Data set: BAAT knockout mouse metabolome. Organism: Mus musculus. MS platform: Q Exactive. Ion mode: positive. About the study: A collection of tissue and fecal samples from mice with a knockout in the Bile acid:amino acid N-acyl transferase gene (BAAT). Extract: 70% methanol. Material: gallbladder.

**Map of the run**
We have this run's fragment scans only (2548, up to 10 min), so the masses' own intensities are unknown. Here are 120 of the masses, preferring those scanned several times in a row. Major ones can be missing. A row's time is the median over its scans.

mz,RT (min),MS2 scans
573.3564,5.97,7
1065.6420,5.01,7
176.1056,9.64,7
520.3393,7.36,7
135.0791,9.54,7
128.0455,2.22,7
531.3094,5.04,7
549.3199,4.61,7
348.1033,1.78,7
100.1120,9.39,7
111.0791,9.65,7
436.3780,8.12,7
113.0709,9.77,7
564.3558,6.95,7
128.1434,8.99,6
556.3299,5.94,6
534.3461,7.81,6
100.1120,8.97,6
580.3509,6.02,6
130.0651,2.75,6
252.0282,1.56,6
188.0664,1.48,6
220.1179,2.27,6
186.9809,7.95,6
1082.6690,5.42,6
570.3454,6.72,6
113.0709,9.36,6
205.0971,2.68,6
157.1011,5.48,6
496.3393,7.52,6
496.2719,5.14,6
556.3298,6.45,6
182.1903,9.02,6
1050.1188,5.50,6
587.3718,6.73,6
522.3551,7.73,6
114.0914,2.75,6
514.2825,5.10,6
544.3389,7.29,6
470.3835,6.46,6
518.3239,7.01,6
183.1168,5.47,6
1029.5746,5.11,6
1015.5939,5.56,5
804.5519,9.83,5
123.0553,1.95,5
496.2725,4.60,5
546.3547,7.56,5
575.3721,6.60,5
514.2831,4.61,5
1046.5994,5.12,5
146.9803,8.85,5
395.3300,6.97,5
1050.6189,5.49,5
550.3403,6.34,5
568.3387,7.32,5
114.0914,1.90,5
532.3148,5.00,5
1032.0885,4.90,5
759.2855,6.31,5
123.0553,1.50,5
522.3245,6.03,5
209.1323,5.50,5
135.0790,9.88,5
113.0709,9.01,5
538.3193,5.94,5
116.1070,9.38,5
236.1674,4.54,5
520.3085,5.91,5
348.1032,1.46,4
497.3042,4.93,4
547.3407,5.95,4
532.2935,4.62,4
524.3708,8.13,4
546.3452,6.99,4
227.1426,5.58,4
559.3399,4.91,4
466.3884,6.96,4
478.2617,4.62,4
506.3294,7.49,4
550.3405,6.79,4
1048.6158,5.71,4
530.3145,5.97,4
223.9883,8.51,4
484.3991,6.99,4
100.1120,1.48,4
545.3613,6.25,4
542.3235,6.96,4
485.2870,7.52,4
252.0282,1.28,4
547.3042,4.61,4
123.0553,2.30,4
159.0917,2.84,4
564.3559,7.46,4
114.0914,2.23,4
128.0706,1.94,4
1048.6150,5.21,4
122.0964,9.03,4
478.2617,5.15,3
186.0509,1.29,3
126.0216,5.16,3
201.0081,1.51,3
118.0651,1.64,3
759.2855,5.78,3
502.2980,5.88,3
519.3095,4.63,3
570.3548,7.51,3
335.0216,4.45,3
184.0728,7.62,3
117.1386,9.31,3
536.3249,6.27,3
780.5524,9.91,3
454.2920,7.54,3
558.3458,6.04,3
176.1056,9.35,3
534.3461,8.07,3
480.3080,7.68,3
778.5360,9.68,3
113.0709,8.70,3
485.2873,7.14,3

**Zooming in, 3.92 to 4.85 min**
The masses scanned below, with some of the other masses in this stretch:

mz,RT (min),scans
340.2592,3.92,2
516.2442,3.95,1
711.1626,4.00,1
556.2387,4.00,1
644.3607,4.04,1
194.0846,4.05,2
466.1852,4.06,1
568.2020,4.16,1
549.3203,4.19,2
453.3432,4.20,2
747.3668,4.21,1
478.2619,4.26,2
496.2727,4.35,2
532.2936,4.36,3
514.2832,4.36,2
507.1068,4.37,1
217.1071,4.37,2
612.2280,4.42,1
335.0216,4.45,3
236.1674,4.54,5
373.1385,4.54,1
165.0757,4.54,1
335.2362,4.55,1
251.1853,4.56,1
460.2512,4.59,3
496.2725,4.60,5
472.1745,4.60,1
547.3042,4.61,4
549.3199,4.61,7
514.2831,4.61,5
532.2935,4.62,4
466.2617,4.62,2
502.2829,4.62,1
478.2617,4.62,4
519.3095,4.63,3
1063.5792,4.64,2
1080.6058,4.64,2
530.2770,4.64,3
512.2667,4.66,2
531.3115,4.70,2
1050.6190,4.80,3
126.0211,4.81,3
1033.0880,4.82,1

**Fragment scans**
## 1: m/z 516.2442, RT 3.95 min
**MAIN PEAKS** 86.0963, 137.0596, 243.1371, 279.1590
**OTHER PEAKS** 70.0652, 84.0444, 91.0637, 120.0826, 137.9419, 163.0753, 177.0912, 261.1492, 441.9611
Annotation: Best ion formula, uncertain: C25H34N5O7+. This ion alone may not settle the call.
Peaks:
m/z 261.1492 C16H21O3+
m/z 243.1371 C16H19O2+
m/z 177.0912 C11H13O2+
m/z 163.0753 C10H11O2+
m/z 137.0596 C8H9O2+
m/z 86.0963 C5H12N+
m/z 84.0444 C4H6NO+
m/z 70.0652 C4H8N+

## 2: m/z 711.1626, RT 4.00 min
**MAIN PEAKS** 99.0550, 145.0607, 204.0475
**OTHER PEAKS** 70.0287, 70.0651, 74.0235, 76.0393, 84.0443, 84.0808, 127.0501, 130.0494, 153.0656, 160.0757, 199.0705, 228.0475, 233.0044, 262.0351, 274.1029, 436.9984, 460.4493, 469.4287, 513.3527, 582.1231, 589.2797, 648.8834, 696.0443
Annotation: Fragments with one fitting formula: 153.0656 C7H9N2O2+, 145.0607 C5H9N2O3+, 130.0494 C5H8NO3+, 127.0501 C5H7N2O2+, 99.0550 C4H7N2O+, 84.0808 C5H10N+, 84.0443 C4H6NO+, 76.0393 C2H6NO2+, 70.0651 C4H8N+, 70.0287 C3H4NO+.

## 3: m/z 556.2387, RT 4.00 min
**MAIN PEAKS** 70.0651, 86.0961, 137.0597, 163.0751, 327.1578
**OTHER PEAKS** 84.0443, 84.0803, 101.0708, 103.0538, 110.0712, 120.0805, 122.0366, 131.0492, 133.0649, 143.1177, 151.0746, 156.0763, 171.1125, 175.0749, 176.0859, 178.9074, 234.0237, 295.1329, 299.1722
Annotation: C22H39N5NaO8S+; most likely C22H39N5O8S as [M+Na]+. No structure assigned. This ion alone may not settle the call.
Peaks:
m/z 176.0859 C6H14N3OS+
m/z 175.0749 C11H11O2+
m/z 171.1125 C8H15N2O2+
m/z 163.0751 C10H11O2+
m/z 156.0763 C6H10N3O2+
m/z 151.0746 C9H11O2+
m/z 143.1177 C7H15N2O+
m/z 137.0597 C8H9O2+
m/z 133.0649 C9H9O+
m/z 131.0492 C9H7O+
m/z 120.0805 C8H10N+
m/z 110.0712 C5H8N3+
m/z 103.0538 C8H7+
m/z 101.0708 C4H9N2O+
m/z 86.0961 C5H12N+
m/z 84.0803 C5H10N+
m/z 84.0443 C4H6NO+
m/z 70.0651 C4H8N+

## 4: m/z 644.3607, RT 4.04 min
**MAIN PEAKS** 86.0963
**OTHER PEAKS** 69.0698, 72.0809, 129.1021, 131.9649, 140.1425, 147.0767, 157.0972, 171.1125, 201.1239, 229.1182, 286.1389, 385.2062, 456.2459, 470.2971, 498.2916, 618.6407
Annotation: C28H50N7O10+; most likely C28H49N7O10 as [M+H]+. No structure assigned.
Peaks:
m/z 498.2916 C23H40N5O7+
m/z 456.2459 C20H34N5O7+
m/z 286.1389 C12H20N3O5+
m/z 229.1182 C10H17N2O4+
m/z 201.1239 C9H17N2O3+
m/z 171.1125 C8H15N2O2+
m/z 157.0972 C7H13N2O2+
m/z 147.0767 C5H11N2O3+
m/z 140.1425 C9H18N+
m/z 129.1021 C6H13N2O+
m/z 86.0963 C5H12N+
m/z 72.0809 C4H10N+
m/z 69.0698 C5H9+

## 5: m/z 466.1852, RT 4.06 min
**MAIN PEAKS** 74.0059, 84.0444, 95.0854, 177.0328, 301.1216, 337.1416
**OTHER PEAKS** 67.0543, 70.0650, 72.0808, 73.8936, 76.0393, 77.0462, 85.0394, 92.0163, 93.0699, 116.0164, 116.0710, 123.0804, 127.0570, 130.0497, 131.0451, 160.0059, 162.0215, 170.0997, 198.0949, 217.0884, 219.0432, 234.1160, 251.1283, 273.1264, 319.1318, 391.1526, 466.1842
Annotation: Precursor loses C2H5NO2 to 391.1526, C5H7NO3 to 337.1416. Candidate ion formulas, none certain: C18H32N3O9S+ 0.51. Top candidate: [M+H]+ of C18H31N3O9S. If C18H32N3O9S+: fragments: 391.1526 C16H27N2O7S+, 337.1416 C13H25N2O6S+, 319.1318 C13H23N2O5S+, 301.1216 C13H21N2O4S+, 273.1264 C12H21N2O3S+, 251.1283 C14H19O4+, 234.1160 C10H20NO3S+, 198.0949 C10H16NOS+, 170.0997 C9H16NS+, 162.0215 C5H8NO3S+, 160.0059 C5H6NO3S+, 131.0451 C4H7N2O3+, 130.0497 C5H8NO3+, 127.0570 C7H11S+, 123.0804 C8H11O+, 116.0710 C5H10NO2+, 116.0164 C4H6NOS+, 95.0854 C7H11+, 93.0699 C7H9+, 92.0163 C2H6NOS+, 85.0394 C3H5N2O+, 84.0444 C4H6NO+, 76.0393 C2H6NO2+, 74.0059 C2H4NS+, 72.0808 C4H10N+, 70.0650 C4H8N+, 67.0543 C5H7+.

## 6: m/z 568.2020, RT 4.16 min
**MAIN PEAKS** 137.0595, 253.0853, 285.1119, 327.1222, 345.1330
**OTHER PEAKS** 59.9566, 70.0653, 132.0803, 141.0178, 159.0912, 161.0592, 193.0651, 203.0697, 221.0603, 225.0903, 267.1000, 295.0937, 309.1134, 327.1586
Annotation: C26H34NO13+; most likely C26H30O13 as [M+NH4]+. No structure assigned.
Peaks:
m/z 345.1330 C19H21O6+
m/z 327.1586 C20H23O4+
m/z 327.1222 C19H19O5+
m/z 309.1134 C22H15NO+•
m/z 285.1119 C17H17O4+
m/z 253.0853 C16H13O3+
m/z 225.0903 C15H13O2+
m/z 221.0603 C15H9O2+
m/z 203.0697 C12H11O3+
m/z 193.0651 C14H9O+
m/z 161.0592 C10H9O2+
m/z 141.0178 C6H5O4+
m/z 137.0595 C8H9O2+

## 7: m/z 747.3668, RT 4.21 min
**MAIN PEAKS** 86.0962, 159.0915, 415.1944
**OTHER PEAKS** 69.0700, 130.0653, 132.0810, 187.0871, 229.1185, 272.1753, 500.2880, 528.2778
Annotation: Fragments with one fitting formula: 159.0915 C10H11N2+, 132.0810 C9H10N+, 130.0653 C9H8N+, 86.0962 C5H12N+, 69.0700 C5H9+. Often a marker: 159.0915 (tryptophan immonium), 86.0962 (leucine or isoleucine immonium); isomers are possible. Candidate ion formulas, none certain: C36H56N2NaO13+ 0.08.

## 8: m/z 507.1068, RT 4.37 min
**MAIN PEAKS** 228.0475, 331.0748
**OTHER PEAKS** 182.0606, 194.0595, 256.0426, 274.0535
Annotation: Precursor loses C6H8O6 to 331.0748. Candidate ion formulas, none certain: C22H23N2O10S+ 0.42.

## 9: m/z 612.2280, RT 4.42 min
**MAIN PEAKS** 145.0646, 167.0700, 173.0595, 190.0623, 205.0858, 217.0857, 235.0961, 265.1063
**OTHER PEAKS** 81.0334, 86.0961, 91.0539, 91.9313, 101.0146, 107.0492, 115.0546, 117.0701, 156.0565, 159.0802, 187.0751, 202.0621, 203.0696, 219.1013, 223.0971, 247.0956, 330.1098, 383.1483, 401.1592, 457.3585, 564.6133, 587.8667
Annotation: C28H38NO14+; most likely C28H34O14 as [M+NH4]+. No structure assigned.
Structure candidates for C28H34O14 [M+NH4]+, most likely first:
COc1cc(C2OCC3C(c4cc(OC)c(OC5OC(C(=O)O)C(O)C(O)C5O)c(OC)c4)OCC23)cc(OC)c1O (in silico) (0.10)
something else (0.90)
Peaks:
m/z 401.1592 C22H25O7+
m/z 383.1483 C22H23O6+
m/z 265.1063 C14H17O5+
m/z 247.0956 C14H15O4+
m/z 235.0961 C13H15O4+
m/z 223.0971 C12H15O4+
m/z 219.1013 C13H15O3+
m/z 217.0857 C13H13O3+
m/z 205.0858 C12H13O3+
m/z 203.0696 C12H11O3+
m/z 190.0623 C11H10O3+•
m/z 187.0751 C12H11O2+
m/z 173.0595 C11H9O2+
m/z 167.0700 C9H11O3+
m/z 159.0802 C11H11O+
m/z 145.0646 C10H9O+
m/z 117.0701 C9H9+
m/z 115.0546 C9H7+
m/z 107.0492 C7H7O+
m/z 91.0539 C7H7+
m/z 81.0334 C5H5O+

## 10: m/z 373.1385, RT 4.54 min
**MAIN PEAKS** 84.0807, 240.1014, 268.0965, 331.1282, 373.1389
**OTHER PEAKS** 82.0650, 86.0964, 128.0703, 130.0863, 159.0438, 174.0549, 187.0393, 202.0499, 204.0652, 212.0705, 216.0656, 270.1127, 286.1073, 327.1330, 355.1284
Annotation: Best ion formula, uncertain: C19H21N2O6+.
Peaks:
m/z 373.1389 precursor
m/z 355.1284 C19H19N2O5+ (loss of H2O)
m/z 331.1282 C17H19N2O5+ (loss of C2H2O)
m/z 327.1330 C18H19N2O4+ (loss of CH2O2)
m/z 286.1073 C16H16NO4+ (loss of C3H5NO2)
m/z 270.1127 C16H16NO3+
m/z 268.0965 C16H14NO3+
m/z 240.1014 C15H14NO2+
m/z 216.0656 C12H10NO3+
m/z 212.0705 C13H10NO2+
m/z 204.0652 C11H10NO3+
m/z 202.0499 C11H8NO3+
m/z 187.0393 C11H7O3+
m/z 174.0549 C10H8NO2+
m/z 159.0438 C10H7O2+
m/z 130.0863 C6H12NO2+
m/z 128.0703 C6H10NO2+
m/z 86.0964 C5H12N+
m/z 84.0807 C5H10N+
m/z 82.0650 C5H8N+

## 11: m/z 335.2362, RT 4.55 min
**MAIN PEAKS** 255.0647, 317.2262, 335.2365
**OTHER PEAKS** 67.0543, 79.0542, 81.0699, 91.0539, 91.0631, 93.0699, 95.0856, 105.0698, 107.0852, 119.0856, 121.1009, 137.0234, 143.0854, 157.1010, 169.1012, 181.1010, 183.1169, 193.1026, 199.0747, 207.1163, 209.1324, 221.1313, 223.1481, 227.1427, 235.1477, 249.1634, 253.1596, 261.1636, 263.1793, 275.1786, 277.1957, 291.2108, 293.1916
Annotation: Best ion formula, uncertain: C24H31O+. The call may need more than this one scan.

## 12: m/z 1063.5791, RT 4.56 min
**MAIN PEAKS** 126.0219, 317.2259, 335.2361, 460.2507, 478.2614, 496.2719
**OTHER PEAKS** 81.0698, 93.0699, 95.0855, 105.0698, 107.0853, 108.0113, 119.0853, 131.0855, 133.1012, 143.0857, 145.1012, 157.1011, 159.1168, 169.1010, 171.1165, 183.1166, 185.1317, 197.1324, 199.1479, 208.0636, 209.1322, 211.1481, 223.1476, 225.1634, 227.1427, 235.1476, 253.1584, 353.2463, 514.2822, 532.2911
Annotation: Composition C52H91N2O16S2+; not identified further. Likely class: Steroids and steroid derivatives.
Peaks:
m/z 478.2614 C26H40NO5S+
m/z 460.2507 C26H38NO4S+
m/z 227.1427 C16H19O+
m/z 225.1634 C17H21+
m/z 211.1481 C16H19+
m/z 208.0636 C7H14NO4S+
m/z 199.1479 C15H19+
m/z 197.1324 C15H17+
m/z 185.1317 C14H17+
m/z 183.1166 C14H15+
m/z 171.1165 C13H15+
m/z 169.1010 C13H13+
m/z 159.1168 C12H15+
m/z 157.1011 C12H13+
m/z 145.1012 C11H13+
m/z 143.0857 C11H11+
m/z 133.1012 C10H13+
m/z 131.0855 C10H11+
m/z 126.0219 C2H8NO3S+
m/z 119.0853 C9H11+
m/z 108.0113 C2H6NO2S+
m/z 107.0853 C8H11+
m/z 105.0698 C8H9+
m/z 95.0855 C7H11+
m/z 93.0699 C7H9+
m/z 81.0698 C6H9+

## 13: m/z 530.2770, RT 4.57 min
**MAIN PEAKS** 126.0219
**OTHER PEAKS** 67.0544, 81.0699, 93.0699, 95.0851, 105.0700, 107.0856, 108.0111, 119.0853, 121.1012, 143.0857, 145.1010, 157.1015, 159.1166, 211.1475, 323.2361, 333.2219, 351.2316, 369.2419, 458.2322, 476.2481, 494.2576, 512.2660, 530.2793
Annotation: C26H44NO8S+; most likely C26H43NO8S as [M+H]+. No structure assigned. Likely class: Steroids and steroid derivatives.
Structure candidates for C26H43NO8S [M+H]+, most likely first:
CC(C=CC(=O)NCCS(=O)(=O)O)C1CCC2C3C(O)C(O)C4CC(O)CCC4(C)C3CC(O)C12C (0.23)
CC(CCC(=O)NCCS(=O)(=O)O)C1CCC2C3C(O)CC4CC(O)CCC4(C)C3C(=O)C(O)C12C (in silico) (0.04)
something else (0.73)
Peaks:
m/z 530.2793 precursor
m/z 512.2660 C26H42NO7S+ (loss of H2O)
m/z 494.2576 C26H40NO6S+ (loss of 2 H2O)
m/z 476.2481 C26H38NO5S+ (loss of 3 H2O)
m/z 369.2419 C24H33O3+
m/z 351.2316 C24H31O2+
m/z 333.2219 C24H29O+
m/z 323.2361 C23H31O+
m/z 211.1475 C16H19+
m/z 159.1166 C12H15+
m/z 157.1015 C12H13+
m/z 145.1010 C11H13+
m/z 143.0857 C11H11+
m/z 126.0219 C2H8NO3S+
m/z 121.1012 C9H13+
m/z 119.0853 C9H11+
m/z 108.0111 C2H6NO2S+
m/z 107.0856 C8H11+
m/z 105.0700 C8H9+
m/z 95.0851 C7H11+
m/z 93.0699 C7H9+
m/z 81.0699 C6H9+
m/z 67.0544 C5H7+

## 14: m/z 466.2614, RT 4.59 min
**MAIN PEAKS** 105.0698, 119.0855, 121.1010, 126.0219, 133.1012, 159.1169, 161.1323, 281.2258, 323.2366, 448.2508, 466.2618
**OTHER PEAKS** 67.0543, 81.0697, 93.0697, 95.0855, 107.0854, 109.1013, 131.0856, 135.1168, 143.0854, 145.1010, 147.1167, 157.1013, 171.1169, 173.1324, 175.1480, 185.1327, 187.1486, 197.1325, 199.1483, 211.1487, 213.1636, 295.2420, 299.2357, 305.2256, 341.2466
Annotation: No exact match. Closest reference: (((3a,4b,7a)-3,4,7-trihydroxy-24-oxocholan-24-yl)amino)ethanesulfonic acid, CC(CCC(=O)NCCS(=O)(=O)O)C1CCC2C3C(O)CC4C(O)C(O)CCC4(C)C3CCC12C ([M+H-2H2O]+ 480.2778), shifted by -14.0157 (-CH2). 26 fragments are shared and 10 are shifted. That gives C25H40NO5S+. The scaffold is a hypothesis.
Peaks:
m/z 466.2618 precursor
m/z 323.2366 C23H31O+
m/z 305.2256 C23H29+
m/z 213.1636 C16H21+
m/z 211.1487 C16H19+
m/z 199.1483 C15H19+
m/z 197.1325 C15H17+
m/z 187.1486 C14H19+
m/z 185.1327 C14H17+
m/z 175.1480 C13H19+
m/z 173.1324 C13H17+
m/z 171.1169 C13H15+
m/z 161.1323 C12H17+
m/z 159.1169 C12H15+
m/z 157.1013 C12H13+
m/z 147.1167 C11H15+
m/z 145.1010 C11H13+
m/z 143.0854 C11H11+
m/z 135.1168 C10H15+
m/z 133.1012 C10H13+
m/z 131.0856 C10H11+
m/z 126.0219 C2H8NO3S+
m/z 121.1010 C9H13+
m/z 119.0855 C9H11+
m/z 109.1013 C8H13+
m/z 107.0854 C8H11+
m/z 105.0698 C8H9+
m/z 95.0855 C7H11+
m/z 93.0697 C7H9+
m/z 81.0697 C6H9+
m/z 67.0543 C5H7+

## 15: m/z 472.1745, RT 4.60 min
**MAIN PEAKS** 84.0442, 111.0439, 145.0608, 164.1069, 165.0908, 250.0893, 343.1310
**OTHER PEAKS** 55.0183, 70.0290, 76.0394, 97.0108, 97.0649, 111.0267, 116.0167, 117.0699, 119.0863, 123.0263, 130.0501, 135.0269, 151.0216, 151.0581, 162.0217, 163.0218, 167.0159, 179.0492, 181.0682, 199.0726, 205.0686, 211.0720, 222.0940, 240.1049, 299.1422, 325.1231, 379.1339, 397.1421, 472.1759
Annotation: Precursor loses C2H5NO2 to 397.1421, C5H7NO3 to 343.1310. Fragments with one fitting formula: 164.1069 C10H14NO+, 145.0608 C5H9N2O3+, 130.0501 C5H8NO3+, 117.0699 C9H9+, 111.0439 C6H7O2+, 97.0649 C6H9O+, 84.0442 C4H6NO+, 76.0394 C2H6NO2+, 70.0290 C3H4NO+, 55.0183 C3H3O+. Often a marker: 84.0442 (glutamate or glutamine fragment); isomers are possible. Candidate ion formulas, none certain: C20H30N3O8S+ 0.31.

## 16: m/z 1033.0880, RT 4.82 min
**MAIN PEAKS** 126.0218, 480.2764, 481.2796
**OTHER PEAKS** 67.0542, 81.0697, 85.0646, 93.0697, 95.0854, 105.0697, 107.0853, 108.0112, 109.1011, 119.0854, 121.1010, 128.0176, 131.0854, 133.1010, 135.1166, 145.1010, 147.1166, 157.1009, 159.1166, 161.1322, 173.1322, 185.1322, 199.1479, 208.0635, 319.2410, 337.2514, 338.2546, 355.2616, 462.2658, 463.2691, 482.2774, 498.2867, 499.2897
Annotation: Fragments with one fitting formula: 161.1322 C12H17+, 159.1166 C12H15+, 147.1166 C11H15+, 145.1010 C11H13+, 133.1010 C10H13+, 131.0854 C10H11+, 119.0854 C9H11+, 107.0853 C8H11+, 105.0697 C8H9+, 95.0854 C7H11+, 93.0697 C7H9+, 81.0697 C6H9+.

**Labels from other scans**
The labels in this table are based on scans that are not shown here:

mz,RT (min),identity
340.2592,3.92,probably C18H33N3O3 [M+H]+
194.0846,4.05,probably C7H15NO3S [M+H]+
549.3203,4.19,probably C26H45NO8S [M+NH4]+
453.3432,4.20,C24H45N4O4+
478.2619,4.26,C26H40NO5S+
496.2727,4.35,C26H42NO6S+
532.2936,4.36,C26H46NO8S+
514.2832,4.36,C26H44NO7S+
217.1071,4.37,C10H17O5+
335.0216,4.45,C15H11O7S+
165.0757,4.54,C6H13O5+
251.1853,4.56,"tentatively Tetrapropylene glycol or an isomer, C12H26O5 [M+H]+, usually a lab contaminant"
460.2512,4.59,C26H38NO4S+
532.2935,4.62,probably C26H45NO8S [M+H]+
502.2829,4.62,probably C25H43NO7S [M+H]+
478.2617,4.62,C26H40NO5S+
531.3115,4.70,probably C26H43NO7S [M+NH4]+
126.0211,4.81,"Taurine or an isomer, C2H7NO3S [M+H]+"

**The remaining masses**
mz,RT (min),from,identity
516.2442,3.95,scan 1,tentatively C25H34N5O7+
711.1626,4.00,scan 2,unassigned
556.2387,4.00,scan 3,probably C22H39N5O8S [M+Na]+
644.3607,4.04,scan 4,probably C28H49N7O10 [M+H]+
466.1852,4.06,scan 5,unassigned
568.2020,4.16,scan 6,probably C26H30O13 [M+NH4]+
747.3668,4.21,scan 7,unassigned
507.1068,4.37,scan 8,unassigned
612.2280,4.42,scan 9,probably C28H34O14 [M+NH4]+
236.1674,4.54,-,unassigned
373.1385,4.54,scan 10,tentatively C19H21N2O6+
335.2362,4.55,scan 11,tentatively C24H31O+
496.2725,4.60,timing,probably [M+H-2H2O]+ of the molecule that gives 532.2935 (C26H45NO8S)
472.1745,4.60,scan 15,unassigned
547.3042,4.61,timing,probably [M+NH4]+ of the molecule that gives 530.2770 (C26H43NO8S)
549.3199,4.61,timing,probably [M+NH4]+ of the molecule that gives 532.2935 (C26H45NO8S)
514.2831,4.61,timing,probably [M+H-H2O]+ of the molecule that gives 532.2935 (C26H45NO8S)
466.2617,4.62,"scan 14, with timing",probably [M+H-2H2O]+ of the molecule that gives 502.2829 (C25H43NO7S)
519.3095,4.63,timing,probably [M+NH4]+ of the molecule that gives 502.2829 (C25H43NO7S)
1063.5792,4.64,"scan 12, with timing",probably [2M+H]+ of the molecule that gives 532.2935 (C26H45NO8S)
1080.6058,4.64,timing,probably [2M+NH4]+ of the molecule that gives 532.2935 (C26H45NO8S)
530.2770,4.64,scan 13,probably C26H43NO8S [M+H]+
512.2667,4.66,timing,probably [M+H-H2O]+ of the molecule that gives 530.2770 (C26H43NO8S)
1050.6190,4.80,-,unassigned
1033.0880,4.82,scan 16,unassigned

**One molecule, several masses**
- At 4.62 min, 6 masses probably come from one molecule, C26H45NO8S: 532.2935 [M+H]+, 549.3199 [M+NH4]+, 514.2831 [M+H-H2O]+, 496.2725 [M+H-2H2O]+, 1063.5792 [2M+H]+ and 1080.6058 [2M+NH4]+.
- At 4.62 min, 3 masses probably come from one molecule, C25H43NO7S: 502.2829 [M+H]+, 519.3095 [M+NH4]+ and 466.2617 [M+H-2H2O]+.
- At 4.64 min, 3 masses probably come from one molecule, C26H43NO8S: 530.2770 [M+H]+, 547.3042 [M+NH4]+ and 512.2667 [M+H-H2O]+.